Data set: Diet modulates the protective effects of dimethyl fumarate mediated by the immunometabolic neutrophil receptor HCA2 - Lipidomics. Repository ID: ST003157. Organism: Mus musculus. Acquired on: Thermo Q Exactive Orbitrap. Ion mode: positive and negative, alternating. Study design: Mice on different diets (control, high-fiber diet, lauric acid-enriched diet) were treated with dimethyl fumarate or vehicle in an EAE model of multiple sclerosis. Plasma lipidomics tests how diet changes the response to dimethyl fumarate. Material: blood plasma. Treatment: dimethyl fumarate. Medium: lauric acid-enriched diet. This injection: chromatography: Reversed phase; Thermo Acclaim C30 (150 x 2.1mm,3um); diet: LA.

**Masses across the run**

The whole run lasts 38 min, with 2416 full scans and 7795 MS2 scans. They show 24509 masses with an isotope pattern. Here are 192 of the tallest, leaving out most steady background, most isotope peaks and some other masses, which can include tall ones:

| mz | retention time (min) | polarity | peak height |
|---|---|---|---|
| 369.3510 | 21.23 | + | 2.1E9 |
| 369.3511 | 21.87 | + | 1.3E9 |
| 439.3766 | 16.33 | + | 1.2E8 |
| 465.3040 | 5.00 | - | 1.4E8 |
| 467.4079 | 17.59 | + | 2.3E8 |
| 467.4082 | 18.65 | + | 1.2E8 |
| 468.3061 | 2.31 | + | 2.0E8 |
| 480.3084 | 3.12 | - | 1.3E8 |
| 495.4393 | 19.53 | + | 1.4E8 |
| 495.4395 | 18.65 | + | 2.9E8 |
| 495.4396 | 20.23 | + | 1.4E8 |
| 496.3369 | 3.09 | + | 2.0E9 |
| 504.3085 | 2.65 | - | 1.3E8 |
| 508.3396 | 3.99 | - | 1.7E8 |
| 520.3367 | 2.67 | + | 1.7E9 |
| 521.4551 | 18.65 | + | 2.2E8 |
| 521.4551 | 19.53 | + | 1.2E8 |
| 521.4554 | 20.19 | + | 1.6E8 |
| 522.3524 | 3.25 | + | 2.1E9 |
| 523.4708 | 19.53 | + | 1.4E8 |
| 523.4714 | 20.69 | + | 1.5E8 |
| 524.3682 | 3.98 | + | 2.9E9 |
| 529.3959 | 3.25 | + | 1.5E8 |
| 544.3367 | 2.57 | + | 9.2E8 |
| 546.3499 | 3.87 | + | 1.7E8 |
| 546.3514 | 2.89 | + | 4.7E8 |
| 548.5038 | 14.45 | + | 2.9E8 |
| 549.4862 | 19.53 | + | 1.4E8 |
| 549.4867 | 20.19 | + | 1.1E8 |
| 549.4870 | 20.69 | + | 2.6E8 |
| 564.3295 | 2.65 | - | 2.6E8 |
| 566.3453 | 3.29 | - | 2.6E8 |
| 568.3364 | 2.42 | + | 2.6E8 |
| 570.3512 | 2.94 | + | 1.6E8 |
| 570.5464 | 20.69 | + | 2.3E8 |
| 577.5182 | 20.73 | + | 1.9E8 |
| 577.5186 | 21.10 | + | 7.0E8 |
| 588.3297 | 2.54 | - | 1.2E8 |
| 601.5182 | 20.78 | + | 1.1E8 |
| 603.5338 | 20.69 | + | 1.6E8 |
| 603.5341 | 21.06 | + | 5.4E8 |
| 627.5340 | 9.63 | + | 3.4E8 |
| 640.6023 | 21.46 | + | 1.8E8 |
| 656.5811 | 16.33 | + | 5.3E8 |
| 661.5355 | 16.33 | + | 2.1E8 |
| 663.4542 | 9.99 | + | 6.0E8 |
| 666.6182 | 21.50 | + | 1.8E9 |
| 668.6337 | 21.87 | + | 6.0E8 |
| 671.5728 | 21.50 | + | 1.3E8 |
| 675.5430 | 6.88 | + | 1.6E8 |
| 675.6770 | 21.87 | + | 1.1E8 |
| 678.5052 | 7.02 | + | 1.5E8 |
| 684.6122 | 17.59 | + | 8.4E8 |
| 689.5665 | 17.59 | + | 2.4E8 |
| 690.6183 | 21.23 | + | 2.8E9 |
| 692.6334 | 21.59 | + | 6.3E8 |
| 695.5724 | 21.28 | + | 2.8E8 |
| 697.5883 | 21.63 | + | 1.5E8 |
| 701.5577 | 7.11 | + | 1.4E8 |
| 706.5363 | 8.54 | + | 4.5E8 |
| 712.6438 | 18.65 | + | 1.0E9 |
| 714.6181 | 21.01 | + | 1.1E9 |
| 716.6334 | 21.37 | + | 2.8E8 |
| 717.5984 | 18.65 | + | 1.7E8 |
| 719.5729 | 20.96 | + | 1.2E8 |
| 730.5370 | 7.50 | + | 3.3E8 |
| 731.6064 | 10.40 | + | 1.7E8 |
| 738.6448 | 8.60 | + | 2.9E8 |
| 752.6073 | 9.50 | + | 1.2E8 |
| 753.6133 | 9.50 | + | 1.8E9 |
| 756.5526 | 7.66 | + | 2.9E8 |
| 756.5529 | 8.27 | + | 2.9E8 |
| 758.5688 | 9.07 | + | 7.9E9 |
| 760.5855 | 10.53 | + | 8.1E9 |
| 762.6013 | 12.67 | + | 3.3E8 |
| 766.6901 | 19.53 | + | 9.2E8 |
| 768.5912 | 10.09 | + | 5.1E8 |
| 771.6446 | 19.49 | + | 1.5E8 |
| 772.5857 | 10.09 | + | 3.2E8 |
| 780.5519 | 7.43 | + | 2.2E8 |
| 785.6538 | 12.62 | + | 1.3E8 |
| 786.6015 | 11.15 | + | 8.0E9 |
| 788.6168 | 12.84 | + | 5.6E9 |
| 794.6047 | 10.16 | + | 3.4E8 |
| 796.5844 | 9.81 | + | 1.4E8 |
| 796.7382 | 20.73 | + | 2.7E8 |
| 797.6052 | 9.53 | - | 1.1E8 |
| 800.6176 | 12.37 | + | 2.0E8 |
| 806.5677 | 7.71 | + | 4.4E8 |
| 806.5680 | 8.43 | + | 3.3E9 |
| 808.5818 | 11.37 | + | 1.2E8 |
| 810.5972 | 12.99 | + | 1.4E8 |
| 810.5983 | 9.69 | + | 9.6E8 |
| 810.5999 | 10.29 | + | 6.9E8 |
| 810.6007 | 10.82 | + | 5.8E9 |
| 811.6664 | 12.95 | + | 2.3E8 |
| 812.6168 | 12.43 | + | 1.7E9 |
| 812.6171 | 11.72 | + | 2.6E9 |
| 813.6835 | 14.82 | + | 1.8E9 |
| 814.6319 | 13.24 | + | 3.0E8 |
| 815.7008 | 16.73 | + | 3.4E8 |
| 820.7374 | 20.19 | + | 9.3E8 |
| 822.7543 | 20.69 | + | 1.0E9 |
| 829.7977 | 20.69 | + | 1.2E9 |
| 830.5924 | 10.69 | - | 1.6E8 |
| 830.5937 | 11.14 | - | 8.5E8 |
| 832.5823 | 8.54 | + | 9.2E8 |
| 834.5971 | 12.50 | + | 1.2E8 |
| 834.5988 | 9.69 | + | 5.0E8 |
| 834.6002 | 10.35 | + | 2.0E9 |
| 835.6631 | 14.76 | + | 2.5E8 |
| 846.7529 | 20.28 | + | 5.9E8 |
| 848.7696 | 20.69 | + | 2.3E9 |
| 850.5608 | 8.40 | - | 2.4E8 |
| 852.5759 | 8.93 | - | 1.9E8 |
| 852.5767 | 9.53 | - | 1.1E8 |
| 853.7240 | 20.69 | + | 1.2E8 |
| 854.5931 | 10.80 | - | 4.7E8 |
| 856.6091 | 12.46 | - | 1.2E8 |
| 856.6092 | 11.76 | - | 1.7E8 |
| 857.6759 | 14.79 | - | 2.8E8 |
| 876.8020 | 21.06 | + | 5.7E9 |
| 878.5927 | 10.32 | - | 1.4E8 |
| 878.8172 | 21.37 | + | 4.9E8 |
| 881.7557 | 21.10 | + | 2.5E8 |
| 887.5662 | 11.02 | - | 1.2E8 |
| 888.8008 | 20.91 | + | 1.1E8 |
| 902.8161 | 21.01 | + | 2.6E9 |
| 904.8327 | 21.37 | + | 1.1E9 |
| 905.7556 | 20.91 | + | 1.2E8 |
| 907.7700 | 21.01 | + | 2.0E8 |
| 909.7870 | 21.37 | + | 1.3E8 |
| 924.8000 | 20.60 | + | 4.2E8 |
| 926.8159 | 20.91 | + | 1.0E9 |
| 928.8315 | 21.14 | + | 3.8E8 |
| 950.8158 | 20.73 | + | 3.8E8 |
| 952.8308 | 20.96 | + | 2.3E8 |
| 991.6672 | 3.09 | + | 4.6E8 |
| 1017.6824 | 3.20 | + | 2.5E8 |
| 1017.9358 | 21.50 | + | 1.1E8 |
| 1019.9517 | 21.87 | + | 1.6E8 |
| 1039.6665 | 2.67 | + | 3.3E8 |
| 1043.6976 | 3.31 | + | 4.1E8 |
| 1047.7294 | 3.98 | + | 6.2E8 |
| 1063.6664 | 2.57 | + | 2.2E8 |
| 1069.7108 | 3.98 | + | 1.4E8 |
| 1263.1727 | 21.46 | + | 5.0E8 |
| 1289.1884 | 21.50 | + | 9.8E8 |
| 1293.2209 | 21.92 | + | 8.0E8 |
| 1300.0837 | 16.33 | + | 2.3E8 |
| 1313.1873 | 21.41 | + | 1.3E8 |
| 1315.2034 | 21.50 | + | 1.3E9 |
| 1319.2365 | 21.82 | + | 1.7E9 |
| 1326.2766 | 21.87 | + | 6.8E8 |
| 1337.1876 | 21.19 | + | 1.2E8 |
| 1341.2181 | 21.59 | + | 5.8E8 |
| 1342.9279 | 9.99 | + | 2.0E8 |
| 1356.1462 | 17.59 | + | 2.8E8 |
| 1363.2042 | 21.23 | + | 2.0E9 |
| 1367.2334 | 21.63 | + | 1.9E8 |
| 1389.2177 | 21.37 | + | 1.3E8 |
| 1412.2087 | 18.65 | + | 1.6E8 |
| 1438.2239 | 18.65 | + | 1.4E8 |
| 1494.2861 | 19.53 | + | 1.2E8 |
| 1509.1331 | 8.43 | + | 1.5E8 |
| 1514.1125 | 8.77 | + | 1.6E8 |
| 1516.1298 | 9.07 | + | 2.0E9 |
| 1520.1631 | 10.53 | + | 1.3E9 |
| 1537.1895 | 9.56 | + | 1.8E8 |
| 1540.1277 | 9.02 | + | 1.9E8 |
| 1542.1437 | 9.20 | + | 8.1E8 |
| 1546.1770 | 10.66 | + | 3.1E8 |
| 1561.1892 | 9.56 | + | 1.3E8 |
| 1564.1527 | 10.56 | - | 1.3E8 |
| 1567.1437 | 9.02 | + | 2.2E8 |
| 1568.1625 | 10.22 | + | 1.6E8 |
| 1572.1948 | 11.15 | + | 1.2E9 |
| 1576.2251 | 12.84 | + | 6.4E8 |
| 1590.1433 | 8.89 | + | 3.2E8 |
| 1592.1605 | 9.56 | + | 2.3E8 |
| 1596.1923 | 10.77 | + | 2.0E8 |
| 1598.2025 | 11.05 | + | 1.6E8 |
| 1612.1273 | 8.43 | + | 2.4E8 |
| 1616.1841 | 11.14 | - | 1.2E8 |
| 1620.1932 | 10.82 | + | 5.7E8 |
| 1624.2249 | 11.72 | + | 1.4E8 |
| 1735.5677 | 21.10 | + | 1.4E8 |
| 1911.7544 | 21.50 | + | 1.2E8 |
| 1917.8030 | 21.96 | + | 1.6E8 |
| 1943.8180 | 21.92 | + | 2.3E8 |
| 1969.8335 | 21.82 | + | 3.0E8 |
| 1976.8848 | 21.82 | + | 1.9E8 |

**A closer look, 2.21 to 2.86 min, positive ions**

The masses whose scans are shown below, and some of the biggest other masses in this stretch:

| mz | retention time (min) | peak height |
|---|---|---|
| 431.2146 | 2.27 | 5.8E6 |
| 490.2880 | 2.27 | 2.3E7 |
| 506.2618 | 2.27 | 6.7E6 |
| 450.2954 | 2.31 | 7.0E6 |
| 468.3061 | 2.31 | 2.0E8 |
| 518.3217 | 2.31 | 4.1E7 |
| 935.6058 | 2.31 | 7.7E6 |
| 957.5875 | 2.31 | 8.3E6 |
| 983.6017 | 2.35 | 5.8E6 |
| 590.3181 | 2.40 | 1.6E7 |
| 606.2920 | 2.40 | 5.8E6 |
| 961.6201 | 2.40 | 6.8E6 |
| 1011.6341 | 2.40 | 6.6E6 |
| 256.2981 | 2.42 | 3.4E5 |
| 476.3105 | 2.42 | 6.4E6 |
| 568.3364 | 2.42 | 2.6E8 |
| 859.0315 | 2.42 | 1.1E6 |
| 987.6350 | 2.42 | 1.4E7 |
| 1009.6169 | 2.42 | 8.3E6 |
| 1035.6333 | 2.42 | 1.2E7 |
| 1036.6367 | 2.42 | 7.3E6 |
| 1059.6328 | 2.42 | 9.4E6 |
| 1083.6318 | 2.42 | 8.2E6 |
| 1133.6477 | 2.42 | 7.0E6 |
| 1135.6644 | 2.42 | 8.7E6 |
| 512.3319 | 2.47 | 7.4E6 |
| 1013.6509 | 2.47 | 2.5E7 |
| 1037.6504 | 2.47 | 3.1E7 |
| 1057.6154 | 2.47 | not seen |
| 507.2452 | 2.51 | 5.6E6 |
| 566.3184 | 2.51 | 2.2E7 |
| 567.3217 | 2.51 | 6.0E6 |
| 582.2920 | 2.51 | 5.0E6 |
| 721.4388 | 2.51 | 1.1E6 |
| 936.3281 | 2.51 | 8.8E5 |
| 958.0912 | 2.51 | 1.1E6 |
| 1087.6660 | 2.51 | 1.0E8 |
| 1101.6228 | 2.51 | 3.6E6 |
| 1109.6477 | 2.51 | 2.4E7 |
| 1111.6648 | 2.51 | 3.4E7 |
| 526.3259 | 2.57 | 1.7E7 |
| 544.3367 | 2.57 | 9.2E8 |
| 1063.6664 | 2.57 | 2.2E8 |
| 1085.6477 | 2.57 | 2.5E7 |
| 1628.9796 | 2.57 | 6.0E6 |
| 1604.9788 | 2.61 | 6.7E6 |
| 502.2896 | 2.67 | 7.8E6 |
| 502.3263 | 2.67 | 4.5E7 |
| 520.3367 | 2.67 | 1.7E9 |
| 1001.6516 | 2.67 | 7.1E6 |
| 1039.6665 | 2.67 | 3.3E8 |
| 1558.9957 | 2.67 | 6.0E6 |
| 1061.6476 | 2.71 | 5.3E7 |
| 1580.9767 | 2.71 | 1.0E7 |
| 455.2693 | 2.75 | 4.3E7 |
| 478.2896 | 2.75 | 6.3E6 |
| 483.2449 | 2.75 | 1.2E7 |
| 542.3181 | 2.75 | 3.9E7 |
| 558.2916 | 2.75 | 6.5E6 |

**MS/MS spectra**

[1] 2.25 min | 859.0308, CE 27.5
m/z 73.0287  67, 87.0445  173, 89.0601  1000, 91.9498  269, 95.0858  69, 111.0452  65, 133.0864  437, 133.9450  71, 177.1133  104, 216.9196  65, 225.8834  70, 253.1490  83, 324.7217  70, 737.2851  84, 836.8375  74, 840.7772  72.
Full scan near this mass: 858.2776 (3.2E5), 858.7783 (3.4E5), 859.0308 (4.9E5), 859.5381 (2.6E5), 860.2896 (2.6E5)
Low-mass fragments fit 95.0858 C7H11+, 89.0601 C4H9O2+, 87.0445 C4H7O2+, 73.0287 C3H5O2+. Often a marker: 89.0601 (polyethylene glycol unit); isomers are possible. The spectrum may be mixed.

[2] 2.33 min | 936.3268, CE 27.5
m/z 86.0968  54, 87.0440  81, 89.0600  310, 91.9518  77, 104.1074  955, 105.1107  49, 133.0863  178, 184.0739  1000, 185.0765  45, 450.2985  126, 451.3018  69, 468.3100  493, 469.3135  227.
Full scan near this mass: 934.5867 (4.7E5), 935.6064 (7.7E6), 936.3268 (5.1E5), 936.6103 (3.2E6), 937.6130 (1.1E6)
Low-mass fragments fit 104.1074 C5H14NO+, 89.0600 C4H9O2+, 87.0440 C4H7O2+, 86.0968 C5H12N+. Often a marker: 104.1074 (choline), 89.0600 (polyethylene glycol unit); isomers are possible. The spectrum may be mixed.

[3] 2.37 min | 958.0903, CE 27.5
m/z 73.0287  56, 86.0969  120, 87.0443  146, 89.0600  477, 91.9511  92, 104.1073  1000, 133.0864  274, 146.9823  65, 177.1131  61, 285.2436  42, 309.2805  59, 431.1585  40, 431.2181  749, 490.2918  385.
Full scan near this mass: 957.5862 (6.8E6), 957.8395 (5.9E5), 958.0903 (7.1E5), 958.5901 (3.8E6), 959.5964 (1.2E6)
Low-mass fragments fit 104.1073 C5H14NO+, 89.0600 C4H9O2+, 87.0443 C4H7O2+, 86.0969 C5H12N+, 73.0287 C3H5O2+. Often a marker: 104.1073 (choline), 89.0600 (polyethylene glycol unit); isomers are possible. The spectrum may be mixed.

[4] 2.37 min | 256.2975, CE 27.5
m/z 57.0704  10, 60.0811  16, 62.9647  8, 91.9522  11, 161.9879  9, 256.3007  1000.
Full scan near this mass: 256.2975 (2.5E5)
Best ion formula, uncertain: C17H38N+.

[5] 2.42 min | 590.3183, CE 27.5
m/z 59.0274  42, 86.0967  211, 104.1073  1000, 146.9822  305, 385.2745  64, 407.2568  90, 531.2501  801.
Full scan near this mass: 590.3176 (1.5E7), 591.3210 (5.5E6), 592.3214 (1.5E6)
A weak lead: LPC 22:6, C30H50NO7P, [M+Na]+.
Annotated peaks: m/z 531.2501 C27H41NaO7P+ (loss of C3H9N); m/z 146.9822 C2H5NaO4P+; m/z 104.1073 C5H14NO+; m/z 86.0967 C5H12N+

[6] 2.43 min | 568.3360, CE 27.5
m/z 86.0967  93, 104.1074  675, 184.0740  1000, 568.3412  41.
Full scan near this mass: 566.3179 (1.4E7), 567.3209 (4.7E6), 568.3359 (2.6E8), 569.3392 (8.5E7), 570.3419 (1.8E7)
Comes out with scan 5, and the two masses fit one molecule, C30H50NO7P, as [M+Na]+ there and [M+H]+ here. Fragments are those of a lysophosphatidylcholine. Mass fits LPC 22:6, C30H50NO7P, as [M+H]+. Double-bond position and branching are not determined.
Annotated peaks: m/z 568.3412 precursor; m/z 184.0740 C5H15NO4P+; m/z 104.1074 C5H14NO+; m/z 86.0967 C5H12N+

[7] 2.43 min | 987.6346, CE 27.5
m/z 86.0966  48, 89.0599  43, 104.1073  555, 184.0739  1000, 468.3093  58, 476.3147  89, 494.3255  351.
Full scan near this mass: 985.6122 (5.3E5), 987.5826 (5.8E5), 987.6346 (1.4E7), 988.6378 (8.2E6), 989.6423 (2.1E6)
Best ion formula, uncertain: C48H97N2O14P2+. Likely class: Glycerophospholipids.
Annotated peaks: m/z 184.0739 C5H15NO4P+; m/z 104.1073 C5H14NO+; m/z 86.0966 C5H12N+

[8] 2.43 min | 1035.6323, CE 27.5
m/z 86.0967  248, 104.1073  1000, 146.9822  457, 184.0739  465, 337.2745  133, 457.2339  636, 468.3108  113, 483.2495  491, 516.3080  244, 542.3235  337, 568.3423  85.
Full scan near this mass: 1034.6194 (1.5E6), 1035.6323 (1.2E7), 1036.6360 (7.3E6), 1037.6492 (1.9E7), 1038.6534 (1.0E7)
Low-mass fragments fit 104.1073 C5H14NO+, 86.0967 C5H12N+. Often a marker: 104.1073 (choline); isomers are possible.

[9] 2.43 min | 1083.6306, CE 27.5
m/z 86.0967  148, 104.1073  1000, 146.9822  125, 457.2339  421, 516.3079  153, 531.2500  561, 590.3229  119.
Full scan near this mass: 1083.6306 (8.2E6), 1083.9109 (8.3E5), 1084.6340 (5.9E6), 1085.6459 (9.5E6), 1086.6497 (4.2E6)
Low-mass fragments fit 104.1073 C5H14NO+, 86.0967 C5H12N+. Often a marker: 104.1073 (choline); isomers are possible.

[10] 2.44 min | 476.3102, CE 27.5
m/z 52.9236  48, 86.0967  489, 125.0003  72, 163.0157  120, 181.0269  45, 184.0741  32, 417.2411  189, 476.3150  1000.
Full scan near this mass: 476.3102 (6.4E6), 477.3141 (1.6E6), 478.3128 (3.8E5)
Neutral losses: C3H9N to 417.2411. Low-mass fragments fit 86.0967 C5H12N+. Candidate ion formulas, none certain: C22H48NNaO6P+ 0.38; C24H47NO6P+ 0.12.

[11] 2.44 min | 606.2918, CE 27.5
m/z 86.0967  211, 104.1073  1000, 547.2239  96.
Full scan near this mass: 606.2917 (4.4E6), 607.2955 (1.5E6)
Comes out with scan 6, and together they fit one molecule, C30H50NO7P, as [M+H]+ there and [M+K]+ here. A weak lead: LPC 22:6, C30H50NO7P, [M+K]+. This ion alone may not settle the call.
Annotated peaks: m/z 547.2239 C27H41KO7P+ (loss of C3H9N); m/z 104.1073 C5H14NO+; m/z 86.0967 C5H12N+

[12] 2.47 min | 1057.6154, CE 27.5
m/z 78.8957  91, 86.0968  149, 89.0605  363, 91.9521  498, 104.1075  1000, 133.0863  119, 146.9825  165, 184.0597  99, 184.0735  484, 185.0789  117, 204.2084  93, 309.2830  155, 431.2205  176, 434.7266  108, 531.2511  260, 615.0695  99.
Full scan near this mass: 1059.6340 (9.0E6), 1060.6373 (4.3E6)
A weak lead: LPC 18:3, C26H48NO7P, [2M+Na]+. This ion alone may not settle the call.
Annotated peaks: m/z 146.9825 C2H5NaO4P+; m/z 104.1075 C5H14NO+; m/z 86.0968 C5H12N+

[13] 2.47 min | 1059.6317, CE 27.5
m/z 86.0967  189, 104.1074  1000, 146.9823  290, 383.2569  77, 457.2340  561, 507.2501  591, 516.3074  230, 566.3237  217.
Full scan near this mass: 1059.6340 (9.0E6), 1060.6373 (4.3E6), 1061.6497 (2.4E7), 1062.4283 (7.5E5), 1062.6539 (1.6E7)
Low-mass fragments fit 104.1074 C5H14NO+, 86.0967 C5H12N+. Often a marker: 104.1074 (choline); isomers are possible.

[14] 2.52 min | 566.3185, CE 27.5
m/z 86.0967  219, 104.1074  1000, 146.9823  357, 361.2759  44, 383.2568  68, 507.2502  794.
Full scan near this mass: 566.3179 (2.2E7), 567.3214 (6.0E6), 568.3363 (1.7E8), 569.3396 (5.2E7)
A weak lead: LPC 20:4, C28H50NO7P, [M+Na]+.
Annotated peaks: m/z 507.2502 C25H41NaO7P+ (loss of C3H9N); m/z 361.2759 C23H37O3+; m/z 146.9823 C2H5NaO4P+; m/z 104.1074 C5H14NO+; m/z 86.0967 C5H12N+

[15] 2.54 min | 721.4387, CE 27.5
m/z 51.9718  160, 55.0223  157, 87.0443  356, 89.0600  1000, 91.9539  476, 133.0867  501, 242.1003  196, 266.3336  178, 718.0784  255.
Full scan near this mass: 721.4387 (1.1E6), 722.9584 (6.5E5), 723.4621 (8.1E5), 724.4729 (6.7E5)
Low-mass fragments fit 89.0600 C4H9O2+, 87.0443 C4H7O2+. Often a marker: 89.0600 (polyethylene glycol unit); isomers are possible.

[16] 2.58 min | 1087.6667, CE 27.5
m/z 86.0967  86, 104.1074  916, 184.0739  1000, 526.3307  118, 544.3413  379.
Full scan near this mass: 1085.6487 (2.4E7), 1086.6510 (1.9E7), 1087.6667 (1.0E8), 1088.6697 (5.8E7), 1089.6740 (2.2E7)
Elutes with scan 14, and the two masses fit one molecule, C28H50NO7P, as [M+Na]+ there and [2M+H]+ here. That would make the ion C56H101N2O14P2+.
Annotated peaks: m/z 184.0739 C5H15NO4P+; m/z 104.1074 C5H14NO+; m/z 86.0967 C5H12N+

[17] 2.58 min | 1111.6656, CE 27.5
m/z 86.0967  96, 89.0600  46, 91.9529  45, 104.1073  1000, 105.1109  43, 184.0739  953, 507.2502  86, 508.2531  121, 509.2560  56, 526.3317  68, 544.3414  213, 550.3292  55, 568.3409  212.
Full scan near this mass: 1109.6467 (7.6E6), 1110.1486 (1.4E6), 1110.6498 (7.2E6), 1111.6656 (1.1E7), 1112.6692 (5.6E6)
Best ion formula, uncertain: C56H100N2NaO14P2+. What was isolated is the M+2 isotope of that ion.

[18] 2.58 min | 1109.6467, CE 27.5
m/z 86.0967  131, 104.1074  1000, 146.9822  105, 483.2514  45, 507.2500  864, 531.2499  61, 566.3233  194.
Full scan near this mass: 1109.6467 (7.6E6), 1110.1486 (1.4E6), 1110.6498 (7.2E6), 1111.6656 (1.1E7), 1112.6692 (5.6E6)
Comes out with scan 14, and the two masses fit one molecule, C28H50NO7P, as [M+Na]+ there and [2M+Na]+ here. That would make the ion C56H100N2NaO14P2+.
Annotated peaks: m/z 146.9822 C2H5NaO4P+; m/z 104.1074 C5H14NO+; m/z 86.0967 C5H12N+

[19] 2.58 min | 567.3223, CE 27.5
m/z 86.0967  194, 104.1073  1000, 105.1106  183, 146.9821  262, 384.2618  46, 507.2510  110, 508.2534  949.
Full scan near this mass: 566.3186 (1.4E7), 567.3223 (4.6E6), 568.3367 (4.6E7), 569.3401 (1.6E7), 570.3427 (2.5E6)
Neutral losses: C3H9N to 508.2534. Low-mass fragments fit 104.1073 C5H14NO+, 86.0967 C5H12N+. Often a marker: 104.1073 (choline); isomers are possible.

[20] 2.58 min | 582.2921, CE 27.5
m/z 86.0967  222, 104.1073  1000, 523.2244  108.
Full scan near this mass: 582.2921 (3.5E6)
Elutes with scan 14, and the two masses fit one molecule, C28H50NO7P, as [M+Na]+ there and [M+K]+ here. That would make the ion C28H50KNO7P+.
Annotated peaks: m/z 523.2244 C25H41KO7P+ (loss of C3H9N); m/z 104.1073 C5H14NO+; m/z 86.0967 C5H12N+

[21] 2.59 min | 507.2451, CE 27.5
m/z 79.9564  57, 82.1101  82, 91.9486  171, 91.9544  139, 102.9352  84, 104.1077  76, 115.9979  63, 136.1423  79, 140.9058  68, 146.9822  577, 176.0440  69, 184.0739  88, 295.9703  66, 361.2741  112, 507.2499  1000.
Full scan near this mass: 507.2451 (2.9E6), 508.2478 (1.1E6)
Best ion formula, uncertain: C25H41NaO7P+. This ion alone may not settle the call.
Annotated peaks: m/z 507.2499 precursor; m/z 146.9822 C2H5NaO4P+

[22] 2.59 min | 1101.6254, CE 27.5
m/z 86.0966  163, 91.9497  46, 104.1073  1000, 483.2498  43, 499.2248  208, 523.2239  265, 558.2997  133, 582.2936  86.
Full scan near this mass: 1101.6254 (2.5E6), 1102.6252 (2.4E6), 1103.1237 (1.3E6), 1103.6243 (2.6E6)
Low-mass fragments fit 104.1073 C5H14NO+, 86.0966 C5H12N+. Often a marker: 104.1073 (choline), 86.0966 (leucine or isoleucine immonium); isomers are possible.

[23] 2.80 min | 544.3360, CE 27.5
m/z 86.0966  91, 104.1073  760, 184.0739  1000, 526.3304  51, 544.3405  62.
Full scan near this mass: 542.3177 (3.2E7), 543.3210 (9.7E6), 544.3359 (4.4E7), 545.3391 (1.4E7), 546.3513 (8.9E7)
This mass peaks at the same time as that of scan 14, and the two masses fit one molecule, C28H50NO7P, as [M+Na]+ there and [M+H]+ here. [M+H]+ of LPC 20:4, C28H50NO7P.
Annotated peaks: m/z 544.3405 precursor; m/z 526.3304 C28H49NO6P+ (loss of H2O); m/z 184.0739 C5H15NO4P+; m/z 104.1073 C5H14NO+; m/z 86.0966 C5H12N+

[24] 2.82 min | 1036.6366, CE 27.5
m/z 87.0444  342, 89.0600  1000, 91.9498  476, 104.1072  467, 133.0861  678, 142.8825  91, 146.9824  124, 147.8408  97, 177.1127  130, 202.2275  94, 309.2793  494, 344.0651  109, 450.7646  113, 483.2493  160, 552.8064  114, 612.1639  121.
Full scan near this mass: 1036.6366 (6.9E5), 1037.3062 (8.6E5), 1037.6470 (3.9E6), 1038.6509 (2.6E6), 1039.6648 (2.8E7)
Low-mass fragments fit 104.1072 C5H14NO+, 89.0600 C4H9O2+, 87.0444 C4H7O2+. Often a marker: 104.1072 (choline), 89.0600 (polyethylene glycol unit); isomers are possible.

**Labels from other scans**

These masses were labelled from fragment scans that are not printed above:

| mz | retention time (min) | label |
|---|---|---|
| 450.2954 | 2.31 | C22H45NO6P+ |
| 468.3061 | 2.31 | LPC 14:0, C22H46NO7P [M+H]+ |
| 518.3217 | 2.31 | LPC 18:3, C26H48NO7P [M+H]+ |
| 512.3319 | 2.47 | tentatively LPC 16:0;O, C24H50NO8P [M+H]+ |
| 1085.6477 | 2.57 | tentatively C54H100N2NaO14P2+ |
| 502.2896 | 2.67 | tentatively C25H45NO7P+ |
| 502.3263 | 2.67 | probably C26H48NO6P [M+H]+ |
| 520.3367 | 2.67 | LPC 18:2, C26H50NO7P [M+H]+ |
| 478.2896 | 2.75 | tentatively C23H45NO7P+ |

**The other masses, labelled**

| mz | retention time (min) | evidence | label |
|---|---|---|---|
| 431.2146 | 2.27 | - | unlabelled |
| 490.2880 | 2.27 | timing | probably [M+Na]+ of the molecule that gives 468.3061 (LPC 14:0) |
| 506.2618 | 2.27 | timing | probably [M+K]+ of the molecule that gives 468.3061 (LPC 14:0) |
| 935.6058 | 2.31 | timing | probably [2M+H]+ of the molecule that gives 468.3061 (LPC 14:0) |
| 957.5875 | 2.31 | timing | probably [2M+Na]+ of the molecule that gives 468.3061 (LPC 14:0) |
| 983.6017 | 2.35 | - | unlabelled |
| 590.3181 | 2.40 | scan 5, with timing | probably [M+Na]+ of the molecule that gives 568.3364 (LPC 22:6) |
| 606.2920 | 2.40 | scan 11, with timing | probably [M+K]+ of the molecule that gives 568.3364 (LPC 22:6) |
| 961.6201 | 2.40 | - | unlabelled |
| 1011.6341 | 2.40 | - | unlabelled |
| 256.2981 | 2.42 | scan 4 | tentatively C17H38N+ |
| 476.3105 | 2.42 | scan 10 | unlabelled |
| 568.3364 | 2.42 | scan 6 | LPC 22:6, C30H50NO7P [M+H]+ |
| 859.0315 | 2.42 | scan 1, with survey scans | probably an isotope peak of 858.5292 |
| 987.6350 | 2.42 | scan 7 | tentatively C48H97N2O14P2+ |
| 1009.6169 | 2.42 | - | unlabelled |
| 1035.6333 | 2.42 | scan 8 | unlabelled |
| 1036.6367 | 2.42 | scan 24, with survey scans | probably an isotope peak of 1035.6333 |
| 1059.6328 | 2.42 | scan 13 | unlabelled |
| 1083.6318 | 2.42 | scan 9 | unlabelled |
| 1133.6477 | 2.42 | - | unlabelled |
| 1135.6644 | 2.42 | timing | probably [2M+H]+ of the molecule that gives 568.3364 (LPC 22:6) |
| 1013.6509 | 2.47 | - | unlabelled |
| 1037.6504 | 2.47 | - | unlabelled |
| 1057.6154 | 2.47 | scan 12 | tentatively LPC 18:3, C26H48NO7P [2M+Na]+ (not in the survey scan, so doubtful) |
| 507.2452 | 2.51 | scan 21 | tentatively C25H41NaO7P+ |
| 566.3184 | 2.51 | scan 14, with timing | probably [M+Na]+ of the molecule that gives 544.3367 (LPC 20:4) |
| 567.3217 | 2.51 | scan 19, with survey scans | probably an isotope peak of 566.3184 |
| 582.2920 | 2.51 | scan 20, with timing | probably [M+K]+ of the molecule that gives 544.3367 (LPC 20:4) |
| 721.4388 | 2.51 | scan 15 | unlabelled |
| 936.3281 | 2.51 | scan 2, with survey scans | probably an isotope peak of 935.8260 |
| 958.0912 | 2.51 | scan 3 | unlabelled |
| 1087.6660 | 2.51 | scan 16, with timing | probably [2M+H]+ of the molecule that gives 544.3367 (LPC 20:4) |
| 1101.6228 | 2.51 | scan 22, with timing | probably [M+K]+ of the molecule that gives 1085.6477 (tentatively C54H100N2O14P2) |
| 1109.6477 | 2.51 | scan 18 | tentatively C56H100N2NaO14P2+ |
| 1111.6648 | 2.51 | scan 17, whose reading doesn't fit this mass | unlabelled |
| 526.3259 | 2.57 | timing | probably [M+H-H2O]+ of the molecule that gives 544.3367 (LPC 20:4) |
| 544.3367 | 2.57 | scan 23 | LPC 20:4, C28H50NO7P [M+H]+ |
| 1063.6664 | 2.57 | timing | probably [M+H]+ of the molecule that gives 1085.6477 (tentatively C54H100N2O14P2) |
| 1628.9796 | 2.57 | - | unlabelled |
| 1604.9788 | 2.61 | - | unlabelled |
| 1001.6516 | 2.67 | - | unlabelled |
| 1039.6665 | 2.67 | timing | probably [2M+H]+ of the molecule that gives 520.3367 (LPC 18:2) |
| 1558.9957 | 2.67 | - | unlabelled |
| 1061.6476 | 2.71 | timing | probably [2M+Na]+ of the molecule that gives 520.3367 (LPC 18:2) |
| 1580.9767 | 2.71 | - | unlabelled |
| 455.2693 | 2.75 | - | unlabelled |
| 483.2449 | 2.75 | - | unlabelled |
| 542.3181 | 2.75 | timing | probably [M+Na]+ of the molecule that gives 520.3367 (LPC 18:2) |
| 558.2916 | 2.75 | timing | probably [M+K]+ of the molecule that gives 520.3367 (LPC 18:2) |

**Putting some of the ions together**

- At 2.31 min, 5 masses probably come from one molecule, LPC 14:0 (C22H46NO7P): 468.3061 [M+H]+, 490.2880 [M+Na]+, 506.2618 [M+K]+, 935.6058 [2M+H]+ and 957.5875 [2M+Na]+.
- At 2.42 min, 4 masses probably come from one molecule, LPC 22:6 (C30H50NO7P): 568.3364 [M+H]+, 590.3181 [M+Na]+, 606.2920 [M+K]+ and 1135.6644 [2M+H]+.
- At 2.57 min, 5 masses probably come from one molecule, LPC 20:4 (C28H50NO7P): 544.3367 [M+H]+, 566.3184 [M+Na]+, 582.2920 [M+K]+, 526.3259 [M+H-H2O]+ and 1087.6660 [2M+H]+.
- At 2.57 min, 3 masses probably come from one molecule, C54H100N2O14P2: 1085.6477 [M+Na]+, 1063.6664 [M+H]+ and 1101.6228 [M+K]+.
- At 2.67 min, 5 masses probably come from one molecule, LPC 18:2 (C26H50NO7P): 520.3367 [M+H]+, 542.3181 [M+Na]+, 558.2916 [M+K]+, 1039.6665 [2M+H]+ and 1061.6476 [2M+Na]+.